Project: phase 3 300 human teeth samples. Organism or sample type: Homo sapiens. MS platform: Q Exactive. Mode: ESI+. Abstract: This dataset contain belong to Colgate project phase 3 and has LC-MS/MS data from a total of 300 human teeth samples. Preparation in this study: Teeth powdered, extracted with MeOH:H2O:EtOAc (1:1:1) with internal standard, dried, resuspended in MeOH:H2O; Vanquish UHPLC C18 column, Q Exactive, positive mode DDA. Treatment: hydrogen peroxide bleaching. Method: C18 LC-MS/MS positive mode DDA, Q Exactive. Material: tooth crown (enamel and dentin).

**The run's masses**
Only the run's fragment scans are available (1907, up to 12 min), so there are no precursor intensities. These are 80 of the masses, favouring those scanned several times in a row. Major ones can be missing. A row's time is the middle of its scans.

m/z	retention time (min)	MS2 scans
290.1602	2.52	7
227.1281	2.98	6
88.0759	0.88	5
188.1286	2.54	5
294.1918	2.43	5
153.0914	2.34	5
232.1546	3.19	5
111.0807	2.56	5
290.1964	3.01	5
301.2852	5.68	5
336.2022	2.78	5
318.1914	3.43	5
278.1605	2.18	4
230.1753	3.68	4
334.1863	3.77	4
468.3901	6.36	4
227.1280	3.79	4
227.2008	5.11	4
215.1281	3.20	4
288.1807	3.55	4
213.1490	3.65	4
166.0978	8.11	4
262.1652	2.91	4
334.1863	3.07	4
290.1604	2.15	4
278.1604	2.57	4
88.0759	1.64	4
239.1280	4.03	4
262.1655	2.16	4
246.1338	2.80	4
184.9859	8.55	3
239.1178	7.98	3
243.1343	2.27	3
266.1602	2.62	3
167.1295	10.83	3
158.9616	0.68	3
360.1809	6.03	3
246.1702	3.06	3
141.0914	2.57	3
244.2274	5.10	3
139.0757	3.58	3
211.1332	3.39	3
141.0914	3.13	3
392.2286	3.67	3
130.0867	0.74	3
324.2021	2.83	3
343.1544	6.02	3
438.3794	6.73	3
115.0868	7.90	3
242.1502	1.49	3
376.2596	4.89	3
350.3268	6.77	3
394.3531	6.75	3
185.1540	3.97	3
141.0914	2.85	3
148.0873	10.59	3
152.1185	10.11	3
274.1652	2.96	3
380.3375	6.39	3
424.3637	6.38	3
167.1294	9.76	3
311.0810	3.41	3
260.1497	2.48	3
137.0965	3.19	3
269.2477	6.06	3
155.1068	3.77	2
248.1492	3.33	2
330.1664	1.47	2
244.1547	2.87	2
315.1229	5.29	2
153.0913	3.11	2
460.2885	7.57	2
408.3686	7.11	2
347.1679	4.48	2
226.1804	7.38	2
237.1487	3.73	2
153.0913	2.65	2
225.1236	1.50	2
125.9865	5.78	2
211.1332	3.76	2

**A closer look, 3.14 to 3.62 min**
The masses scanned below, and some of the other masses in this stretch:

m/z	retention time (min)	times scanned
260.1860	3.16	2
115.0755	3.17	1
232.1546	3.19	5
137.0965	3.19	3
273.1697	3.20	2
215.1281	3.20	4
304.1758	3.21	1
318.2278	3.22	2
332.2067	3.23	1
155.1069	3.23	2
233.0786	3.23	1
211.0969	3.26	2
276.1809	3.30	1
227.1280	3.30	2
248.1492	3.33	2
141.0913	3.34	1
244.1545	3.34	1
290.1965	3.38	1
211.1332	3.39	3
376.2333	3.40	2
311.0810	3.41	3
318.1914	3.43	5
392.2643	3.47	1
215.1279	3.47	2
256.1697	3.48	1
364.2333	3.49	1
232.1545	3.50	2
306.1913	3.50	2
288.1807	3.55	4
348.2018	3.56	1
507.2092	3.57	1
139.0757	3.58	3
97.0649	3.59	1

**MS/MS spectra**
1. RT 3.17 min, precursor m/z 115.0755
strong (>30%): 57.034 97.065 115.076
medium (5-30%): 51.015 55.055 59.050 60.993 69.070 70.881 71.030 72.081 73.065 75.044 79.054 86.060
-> Ion formula C6H11O2+; adduct and structure open. Confidence 1.00.
Peak assignments:
  115.076 precursor
  97.065 C6H9O+ (H2O lost)
  79.054 C6H7+ (2 H2O lost)
  75.044 C3H7O2+ (C3H4 lost)
  73.065 C4H9O+ (C2H2O lost)
  69.070 C5H9+ (CH2O2 lost)
  59.050 C3H7O+ (C3H4O lost)
  57.034 C3H5O+ (C3H6O lost)
  55.055 C4H7+ (C2H4O2 lost)

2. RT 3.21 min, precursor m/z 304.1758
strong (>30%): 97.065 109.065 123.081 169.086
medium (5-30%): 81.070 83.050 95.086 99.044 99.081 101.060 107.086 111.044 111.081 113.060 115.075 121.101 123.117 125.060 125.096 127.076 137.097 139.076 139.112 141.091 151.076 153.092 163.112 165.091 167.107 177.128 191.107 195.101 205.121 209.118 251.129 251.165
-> Ion formula C14H26NO6+; adduct and structure open. Confidence 1.00.
Peak assignments:
  251.129 C14H19O4+ (2 H2O + NH3 lost)
  209.118 C12H17O3+
  191.107 C12H15O2+
  177.128 C12H17O+
  169.086 C9H13O3+
  167.107 C10H15O2+
  165.091 C10H13O2+
  163.112 C11H15O+
  153.092 C9H13O2+
  151.076 C9H11O2+
  141.091 C8H13O2+
  139.112 C9H15O+
  139.076 C8H11O2+
  137.097 C9H13O+
  127.076 C7H11O2+
  125.096 C8H13O+
  125.060 C7H9O2+
  123.117 C9H15+
  123.081 C8H11O+
  121.101 C9H13+
  115.075 C6H11O2+
  113.060 C6H9O2+
  111.081 C7H11O+
  111.044 C6H7O2+
  109.065 C7H9O+
  107.086 C8H11+
  101.060 C5H9O2+
  99.081 C6H11O+
  99.044 C5H7O2+
  97.065 C6H9O+
  95.086 C7H11+
  83.050 C5H7O+
  81.070 C6H9+

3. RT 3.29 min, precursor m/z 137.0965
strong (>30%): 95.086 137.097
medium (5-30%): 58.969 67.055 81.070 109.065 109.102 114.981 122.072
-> Ion formula C9H13O+; adduct and structure open. Confidence 1.00.
Peak assignments:
  137.097 precursor
  122.072 C8H10O+•
  109.102 C8H13+ (CO lost)
  109.065 C7H9O+ (C2H4 lost)
  95.086 C7H11+ (C2H2O lost)
  81.070 C6H9+ (C3H4O lost)
  67.055 C5H7+ (C4H6O lost)

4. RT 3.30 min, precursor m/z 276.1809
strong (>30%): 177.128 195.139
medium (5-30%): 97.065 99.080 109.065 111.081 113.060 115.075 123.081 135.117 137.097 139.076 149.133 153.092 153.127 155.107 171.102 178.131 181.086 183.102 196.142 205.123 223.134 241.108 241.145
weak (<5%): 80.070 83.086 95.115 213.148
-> C13H26NO5+; most likely C13H22O5 as [M+NH4]+. No structure assigned. Confidence 0.96.
Peak assignments:
  241.145 C13H21O4+ (H2O + NH3 lost)
  223.134 C13H19O3+ (2 H2O + NH3 lost)
  213.148 C12H21O3+ (CH5NO2 lost)
  205.123 C13H17O2+
  195.139 C12H19O2+
  183.102 C10H15O3+
  181.086 C10H13O3+
  177.128 C12H17O+
  171.102 C9H15O3+
  155.107 C9H15O2+
  153.127 C10H17O+
  149.133 C11H17+
  139.076 C8H11O2+
  137.097 C9H13O+
  135.117 C10H15+
  123.081 C8H11O+
  115.075 C6H11O2+
  113.060 C6H9O2+
  111.081 C7H11O+
  109.065 C7H9O+
  99.080 C6H11O+
  97.065 C6H9O+
  83.086 C6H11+

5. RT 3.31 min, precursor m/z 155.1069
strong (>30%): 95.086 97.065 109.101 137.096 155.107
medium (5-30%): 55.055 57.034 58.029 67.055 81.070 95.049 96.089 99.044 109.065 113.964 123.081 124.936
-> Ion formula C9H15O2+; adduct and structure open. Confidence 1.00.
Peak assignments:
  155.107 precursor
  137.096 C9H13O+ (H2O lost)
  123.081 C8H11O+ (CH4O lost)
  109.101 C8H13+ (CH2O2 lost)
  109.065 C7H9O+ (C2H6O lost)
  99.044 C5H7O2+ (C4H8 lost)
  97.065 C6H9O+ (C3H6O lost)
  95.086 C7H11+ (C2H4O2 lost)
  95.049 C6H7O+ (C3H8O lost)
  81.070 C6H9+ (C3H6O2 lost)
  67.055 C5H7+ (C4H8O2 lost)
  57.034 C3H5O+ (C6H10O lost)
  55.055 C4H7+

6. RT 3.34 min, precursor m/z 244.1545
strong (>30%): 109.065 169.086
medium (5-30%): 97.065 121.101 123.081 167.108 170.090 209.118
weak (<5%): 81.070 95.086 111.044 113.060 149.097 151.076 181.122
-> C12H22NO4+; most likely C12H18O4 as [M+NH4]+. No structure assigned. Confidence 0.99.
Peak assignments:
  209.118 C12H17O3+ (H2O + NH3 lost)
  181.122 C11H17O2+ (CH5NO2 lost)
  169.086 C9H13O3+ (C3H9NO lost)
  167.108 C10H15O2+ (C2H7NO2 lost)
  151.076 C9H11O2+
  149.097 C10H13O+
  123.081 C8H11O+
  121.101 C9H13+
  113.060 C6H9O2+
  111.044 C6H7O2+
  109.065 C7H9O+
  97.065 C6H9O+
  95.086 C7H11+
  81.070 C6H9+

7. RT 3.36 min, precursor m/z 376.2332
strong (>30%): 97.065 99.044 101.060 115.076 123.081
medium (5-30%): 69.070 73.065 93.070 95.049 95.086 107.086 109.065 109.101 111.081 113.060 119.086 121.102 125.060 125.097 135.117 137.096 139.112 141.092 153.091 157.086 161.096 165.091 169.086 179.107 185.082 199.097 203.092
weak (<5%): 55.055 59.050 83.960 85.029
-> C18H34NO7+; most likely C18H30O7 as [M+NH4]+. No structure assigned. Confidence 0.94.
Peak assignments:
  203.092 C9H15O5+
  199.097 C10H15O4+
  185.082 C9H13O4+
  179.107 C11H15O2+
  169.086 C9H13O3+
  165.091 C10H13O2+
  161.096 C11H13O+
  157.086 C8H13O3+
  153.091 C9H13O2+
  141.092 C8H13O2+
  139.112 C9H15O+
  137.096 C9H13O+
  135.117 C10H15+
  125.097 C8H13O+
  125.060 C7H9O2+
  123.081 C8H11O+
  121.102 C9H13+
  119.086 C9H11+
  115.076 C6H11O2+
  113.060 C6H9O2+
  111.081 C7H11O+
  109.101 C8H13+
  109.065 C7H9O+
  107.086 C8H11+
  101.060 C5H9O2+
  99.044 C5H7O2+
  97.065 C6H9O+
  95.086 C7H11+
  95.049 C6H7O+
  93.070 C7H9+
  85.029 C4H5O2+
  73.065 C4H9O+
  69.070 C5H9+
  59.050 C3H7O+
  55.055 C4H7+

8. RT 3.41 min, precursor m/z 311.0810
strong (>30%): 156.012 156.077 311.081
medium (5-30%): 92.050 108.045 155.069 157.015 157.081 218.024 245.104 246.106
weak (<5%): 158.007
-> [M+H]+ of Sulfadimethoxine (C12H14N4O4S); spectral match. COc1cc(NS(=O)(=O)c2ccc(N)cc2)nc(OC)n1 The spectrum does not separate it from Sulfadoxine (COc1ncnc(NS(=O)(=O)c2ccc(N)cc2)c1OC). Compound class: Benzenoids / Benzene and substituted derivatives.
Peak assignments:
  311.081 precursor
  245.104 C12H13N4O2+ (H2O2S lost)
  218.024 C6H8N3O4S+ (C6H7N lost)
  156.077 C6H10N3O2+
  156.012 C6H6NO2S+
  108.045 C6H6NO+
  92.050 C6H6N+

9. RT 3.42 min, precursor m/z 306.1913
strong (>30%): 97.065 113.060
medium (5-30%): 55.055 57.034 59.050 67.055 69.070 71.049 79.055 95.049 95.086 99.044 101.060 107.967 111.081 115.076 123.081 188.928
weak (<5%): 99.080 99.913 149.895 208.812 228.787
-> C14H28NO6+; most likely C14H24O6 as [M+NH4]+. No structure assigned. Confidence 0.95.
Peak assignments:
  123.081 C8H11O+
  115.076 C6H11O2+
  113.060 C6H9O2+
  111.081 C7H11O+
  101.060 C5H9O2+
  99.080 C6H11O+
  99.044 C5H7O2+
  97.065 C6H9O+
  95.086 C7H11+
  95.049 C6H7O+
  79.055 C6H7+
  71.049 C4H7O+
  69.070 C5H9+
  67.055 C5H7+
  59.050 C3H7O+
  57.034 C3H5O+
  55.055 C4H7+

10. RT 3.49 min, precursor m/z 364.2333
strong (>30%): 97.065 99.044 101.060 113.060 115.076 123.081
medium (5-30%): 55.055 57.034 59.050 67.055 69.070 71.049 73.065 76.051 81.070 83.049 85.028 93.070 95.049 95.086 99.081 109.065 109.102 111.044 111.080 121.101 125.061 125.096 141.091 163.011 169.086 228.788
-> C17H34NO7+; most likely C17H30O7 as [M+NH4]+. No structure assigned. Confidence 0.97.
Peak assignments:
  169.086 C9H13O3+
  141.091 C8H13O2+
  125.096 C8H13O+
  123.081 C8H11O+
  121.101 C9H13+
  115.076 C6H11O2+
  113.060 C6H9O2+
  111.080 C7H11O+
  111.044 C6H7O2+
  109.102 C8H13+
  109.065 C7H9O+
  101.060 C5H9O2+
  99.081 C6H11O+
  99.044 C5H7O2+
  97.065 C6H9O+
  95.086 C7H11+
  95.049 C6H7O+
  93.070 C7H9+
  85.028 C4H5O2+
  83.049 C5H7O+
  81.070 C6H9+
  73.065 C4H9O+
  71.049 C4H7O+
  69.070 C5H9+
  67.055 C5H7+
  59.050 C3H7O+
  57.034 C3H5O+
  55.055 C4H7+

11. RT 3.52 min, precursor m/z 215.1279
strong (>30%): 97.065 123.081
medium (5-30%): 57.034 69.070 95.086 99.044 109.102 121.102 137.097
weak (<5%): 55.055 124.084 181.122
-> C11H19O4+; most likely C11H18O4 as [M+H]+. No structure assigned. Confidence 0.91.
Peak assignments:
  137.097 C9H13O+ (C2H6O3 lost)
  123.081 C8H11O+ (C3H8O3 lost)
  121.102 C9H13+ (C2H6O4 lost)
  109.102 C8H13+
  99.044 C5H7O2+
  97.065 C6H9O+
  95.086 C7H11+
  69.070 C5H9+
  57.034 C3H5O+
  55.055 C4H7+

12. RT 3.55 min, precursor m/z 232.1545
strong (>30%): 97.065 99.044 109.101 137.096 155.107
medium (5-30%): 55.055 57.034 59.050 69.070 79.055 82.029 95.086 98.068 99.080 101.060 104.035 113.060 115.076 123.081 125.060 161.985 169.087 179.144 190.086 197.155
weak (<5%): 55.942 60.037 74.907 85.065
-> Appears at about the same time as scan 11, and together they fit one molecule, C11H18O4, as [M+H]+ there and [M+NH4]+ here. That would make the ion C11H22NO4+.
Peak assignments:
  169.087 C9H13O3+
  155.107 C9H15O2+ (C2H7NO2 lost)
  137.096 C9H13O+
  125.060 C7H9O2+
  123.081 C8H11O+
  115.076 C6H11O2+
  113.060 C6H9O2+
  109.101 C8H13+
  101.060 C5H9O2+
  99.080 C6H11O+
  99.044 C5H7O2+
  97.065 C6H9O+
  95.086 C7H11+
  85.065 C5H9O+
  79.055 C6H7+
  69.070 C5H9+
  59.050 C3H7O+
  57.034 C3H5O+
  55.055 C4H7+

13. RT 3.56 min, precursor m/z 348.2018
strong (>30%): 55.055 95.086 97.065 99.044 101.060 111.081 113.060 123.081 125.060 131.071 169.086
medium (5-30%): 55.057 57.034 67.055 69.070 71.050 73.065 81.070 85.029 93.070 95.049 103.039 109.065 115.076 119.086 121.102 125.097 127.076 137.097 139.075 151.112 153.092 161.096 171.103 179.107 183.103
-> C16H30NO7+; most likely C16H26O7 as [M+NH4]+. No structure assigned. Confidence 0.92.
Peak assignments:
  183.103 C10H15O3+
  179.107 C11H15O2+
  171.103 C9H15O3+
  169.086 C9H13O3+
  161.096 C11H13O+
  153.092 C9H13O2+
  151.112 C10H15O+
  139.075 C8H11O2+
  137.097 C9H13O+
  131.071 C6H11O3+
  127.076 C7H11O2+
  125.097 C8H13O+
  125.060 C7H9O2+
  123.081 C8H11O+
  121.102 C9H13+
  119.086 C9H11+
  115.076 C6H11O2+
  113.060 C6H9O2+
  111.081 C7H11O+
  109.065 C7H9O+
  103.039 C4H7O3+
  101.060 C5H9O2+
  99.044 C5H7O2+
  97.065 C6H9O+
  95.086 C7H11+
  95.049 C6H7O+
  93.070 C7H9+
  85.029 C4H5O2+
  81.070 C6H9+
  73.065 C4H9O+
  71.050 C4H7O+
  69.070 C5H9+
  67.055 C5H7+
  57.034 C3H5O+
  55.055 C4H7+

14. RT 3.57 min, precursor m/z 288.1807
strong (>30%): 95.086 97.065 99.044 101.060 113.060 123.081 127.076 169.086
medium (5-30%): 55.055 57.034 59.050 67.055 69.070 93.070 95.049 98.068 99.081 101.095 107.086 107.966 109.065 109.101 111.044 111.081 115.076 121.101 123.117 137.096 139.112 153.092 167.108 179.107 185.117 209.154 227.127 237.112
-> Ion formula C14H26NO5+; adduct and structure open. Confidence 0.97.
Peak assignments:
  209.154 C13H21O2+ (CH5NO3 lost)
  185.117 C10H17O3+
  179.107 C11H15O2+
  169.086 C9H13O3+
  167.108 C10H15O2+
  153.092 C9H13O2+
  139.112 C9H15O+
  137.096 C9H13O+
  127.076 C7H11O2+
  123.117 C9H15+
  123.081 C8H11O+
  121.101 C9H13+
  115.076 C6H11O2+
  113.060 C6H9O2+
  111.081 C7H11O+
  111.044 C6H7O2+
  109.101 C8H13+
  109.065 C7H9O+
  107.086 C8H11+
  101.060 C5H9O2+
  99.081 C6H11O+
  99.044 C5H7O2+
  97.065 C6H9O+
  95.086 C7H11+
  95.049 C6H7O+
  93.070 C7H9+
  69.070 C5H9+
  67.055 C5H7+
  59.050 C3H7O+
  57.034 C3H5O+
  55.055 C4H7+

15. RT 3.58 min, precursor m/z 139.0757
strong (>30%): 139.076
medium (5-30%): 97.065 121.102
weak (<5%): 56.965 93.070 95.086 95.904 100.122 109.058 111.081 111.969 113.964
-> Ion formula C8H11O2+; adduct and structure open. Confidence 1.00.
Chance of each structure for C8H10O2 [M+H]+:
  2-Acetyl-3,5-dimethylfuran, CC(=O)c1oc(C)cc1C 9%
  3-Acetyl-2,5-dimethylfuran, CC(=O)c1cc(C)oc1C 7%
  1-(4,5-dimethylfuran-2-yl)ethanone, CC(=O)c1cc(C)c(C)o1 4%
  [(E)-hex-2-en-4-ynyl] acetate, CC#CC=CCOC(C)=O 3%
  something else 77%
Peak assignments:
  139.076 precursor
  111.081 C7H11O+ (CO lost)
  97.065 C6H9O+ (C2H2O lost)
  95.086 C7H11+ (CO2 lost)
  93.070 C7H9+ (CH2O2 lost)

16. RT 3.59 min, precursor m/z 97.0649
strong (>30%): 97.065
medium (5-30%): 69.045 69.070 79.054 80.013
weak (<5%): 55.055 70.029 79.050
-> C6H9O+; most likely C6H8O as [M+H]+. No structure assigned. Confidence 0.99.
Chance of each structure for C6H8O [M+H]+:
  3-methyl-2-cyclopenten-1-one, CC1=CC(=O)CC1 28%
  Cyclohex-3-en-1-one, O=C1CC=CCC1 11%
  CC1=CCCC1=O 7%
  cyclopentene-1-carbaldehyde, O=CC1=CCCC1 5%
  something else 49%
Peak assignments:
  97.065 precursor
  79.054 C6H7+ (H2O lost)
  69.070 C5H9+ (CO lost)
  55.055 C4H7+ (C2H2O lost)

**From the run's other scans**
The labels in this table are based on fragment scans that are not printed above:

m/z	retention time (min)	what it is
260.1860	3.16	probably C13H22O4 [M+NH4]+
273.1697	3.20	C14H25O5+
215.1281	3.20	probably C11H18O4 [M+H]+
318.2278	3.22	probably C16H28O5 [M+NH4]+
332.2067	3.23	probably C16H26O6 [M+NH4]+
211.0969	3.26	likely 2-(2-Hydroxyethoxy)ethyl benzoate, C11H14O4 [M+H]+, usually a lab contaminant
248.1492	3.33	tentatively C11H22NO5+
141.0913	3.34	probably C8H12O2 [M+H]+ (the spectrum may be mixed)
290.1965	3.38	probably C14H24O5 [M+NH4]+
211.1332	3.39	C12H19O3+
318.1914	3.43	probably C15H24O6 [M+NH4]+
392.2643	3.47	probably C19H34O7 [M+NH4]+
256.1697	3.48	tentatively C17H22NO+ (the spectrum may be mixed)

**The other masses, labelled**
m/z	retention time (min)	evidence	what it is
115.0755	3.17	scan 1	C6H11O2+
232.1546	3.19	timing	probably [M+NH4]+ of the molecule that gives 215.1281 (C11H18O4)
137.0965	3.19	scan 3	C9H13O+
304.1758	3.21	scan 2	C14H26NO6+
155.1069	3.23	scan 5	C9H15O2+
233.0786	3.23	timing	probably [M+Na]+ of the molecule that gives 211.0969 (likely 2-(2-Hydroxyethoxy)ethyl benzoate), usually a lab contaminant
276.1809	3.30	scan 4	probably C13H22O5 [M+NH4]+
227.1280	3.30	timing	probably [M+H]+ of the molecule that gives 244.1545 (C12H18O4)
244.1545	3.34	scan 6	probably C12H18O4 [M+NH4]+
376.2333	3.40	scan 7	probably C18H30O7 [M+NH4]+
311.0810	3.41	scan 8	putatively Sulfadimethoxine or an isomer, C12H14N4O4S [M+H]+, often an added standard
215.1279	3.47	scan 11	probably C11H18O4 [M+H]+
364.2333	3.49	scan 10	probably C17H30O7 [M+NH4]+
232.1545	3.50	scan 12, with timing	probably [M+NH4]+ of the molecule that gives 215.1279 (C11H18O4)
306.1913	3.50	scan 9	probably C14H24O6 [M+NH4]+
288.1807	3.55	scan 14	C14H26NO5+
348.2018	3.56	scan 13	probably C16H26O7 [M+NH4]+
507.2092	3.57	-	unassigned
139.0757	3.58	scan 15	C8H11O2+
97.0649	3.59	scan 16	probably C6H8O [M+H]+

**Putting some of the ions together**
- At 3.20 min, 2 masses probably come from one molecule, C11H18O4: 215.1281 [M+H]+ and 232.1546 [M+NH4]+.
- At 3.26 min, 2 masses probably come from one molecule, likely 2-(2-Hydroxyethoxy)ethyl benzoate (C11H14O4), usually a lab contaminant: 211.0969 [M+H]+ and 233.0786 [M+Na]+.
- At 3.34 min, 2 masses probably come from one molecule, C12H18O4: 244.1545 [M+NH4]+ and 227.1280 [M+H]+.
- At 3.47 min, 2 masses probably come from one molecule, C11H18O4: 215.1279 [M+H]+ and 232.1545 [M+NH4]+.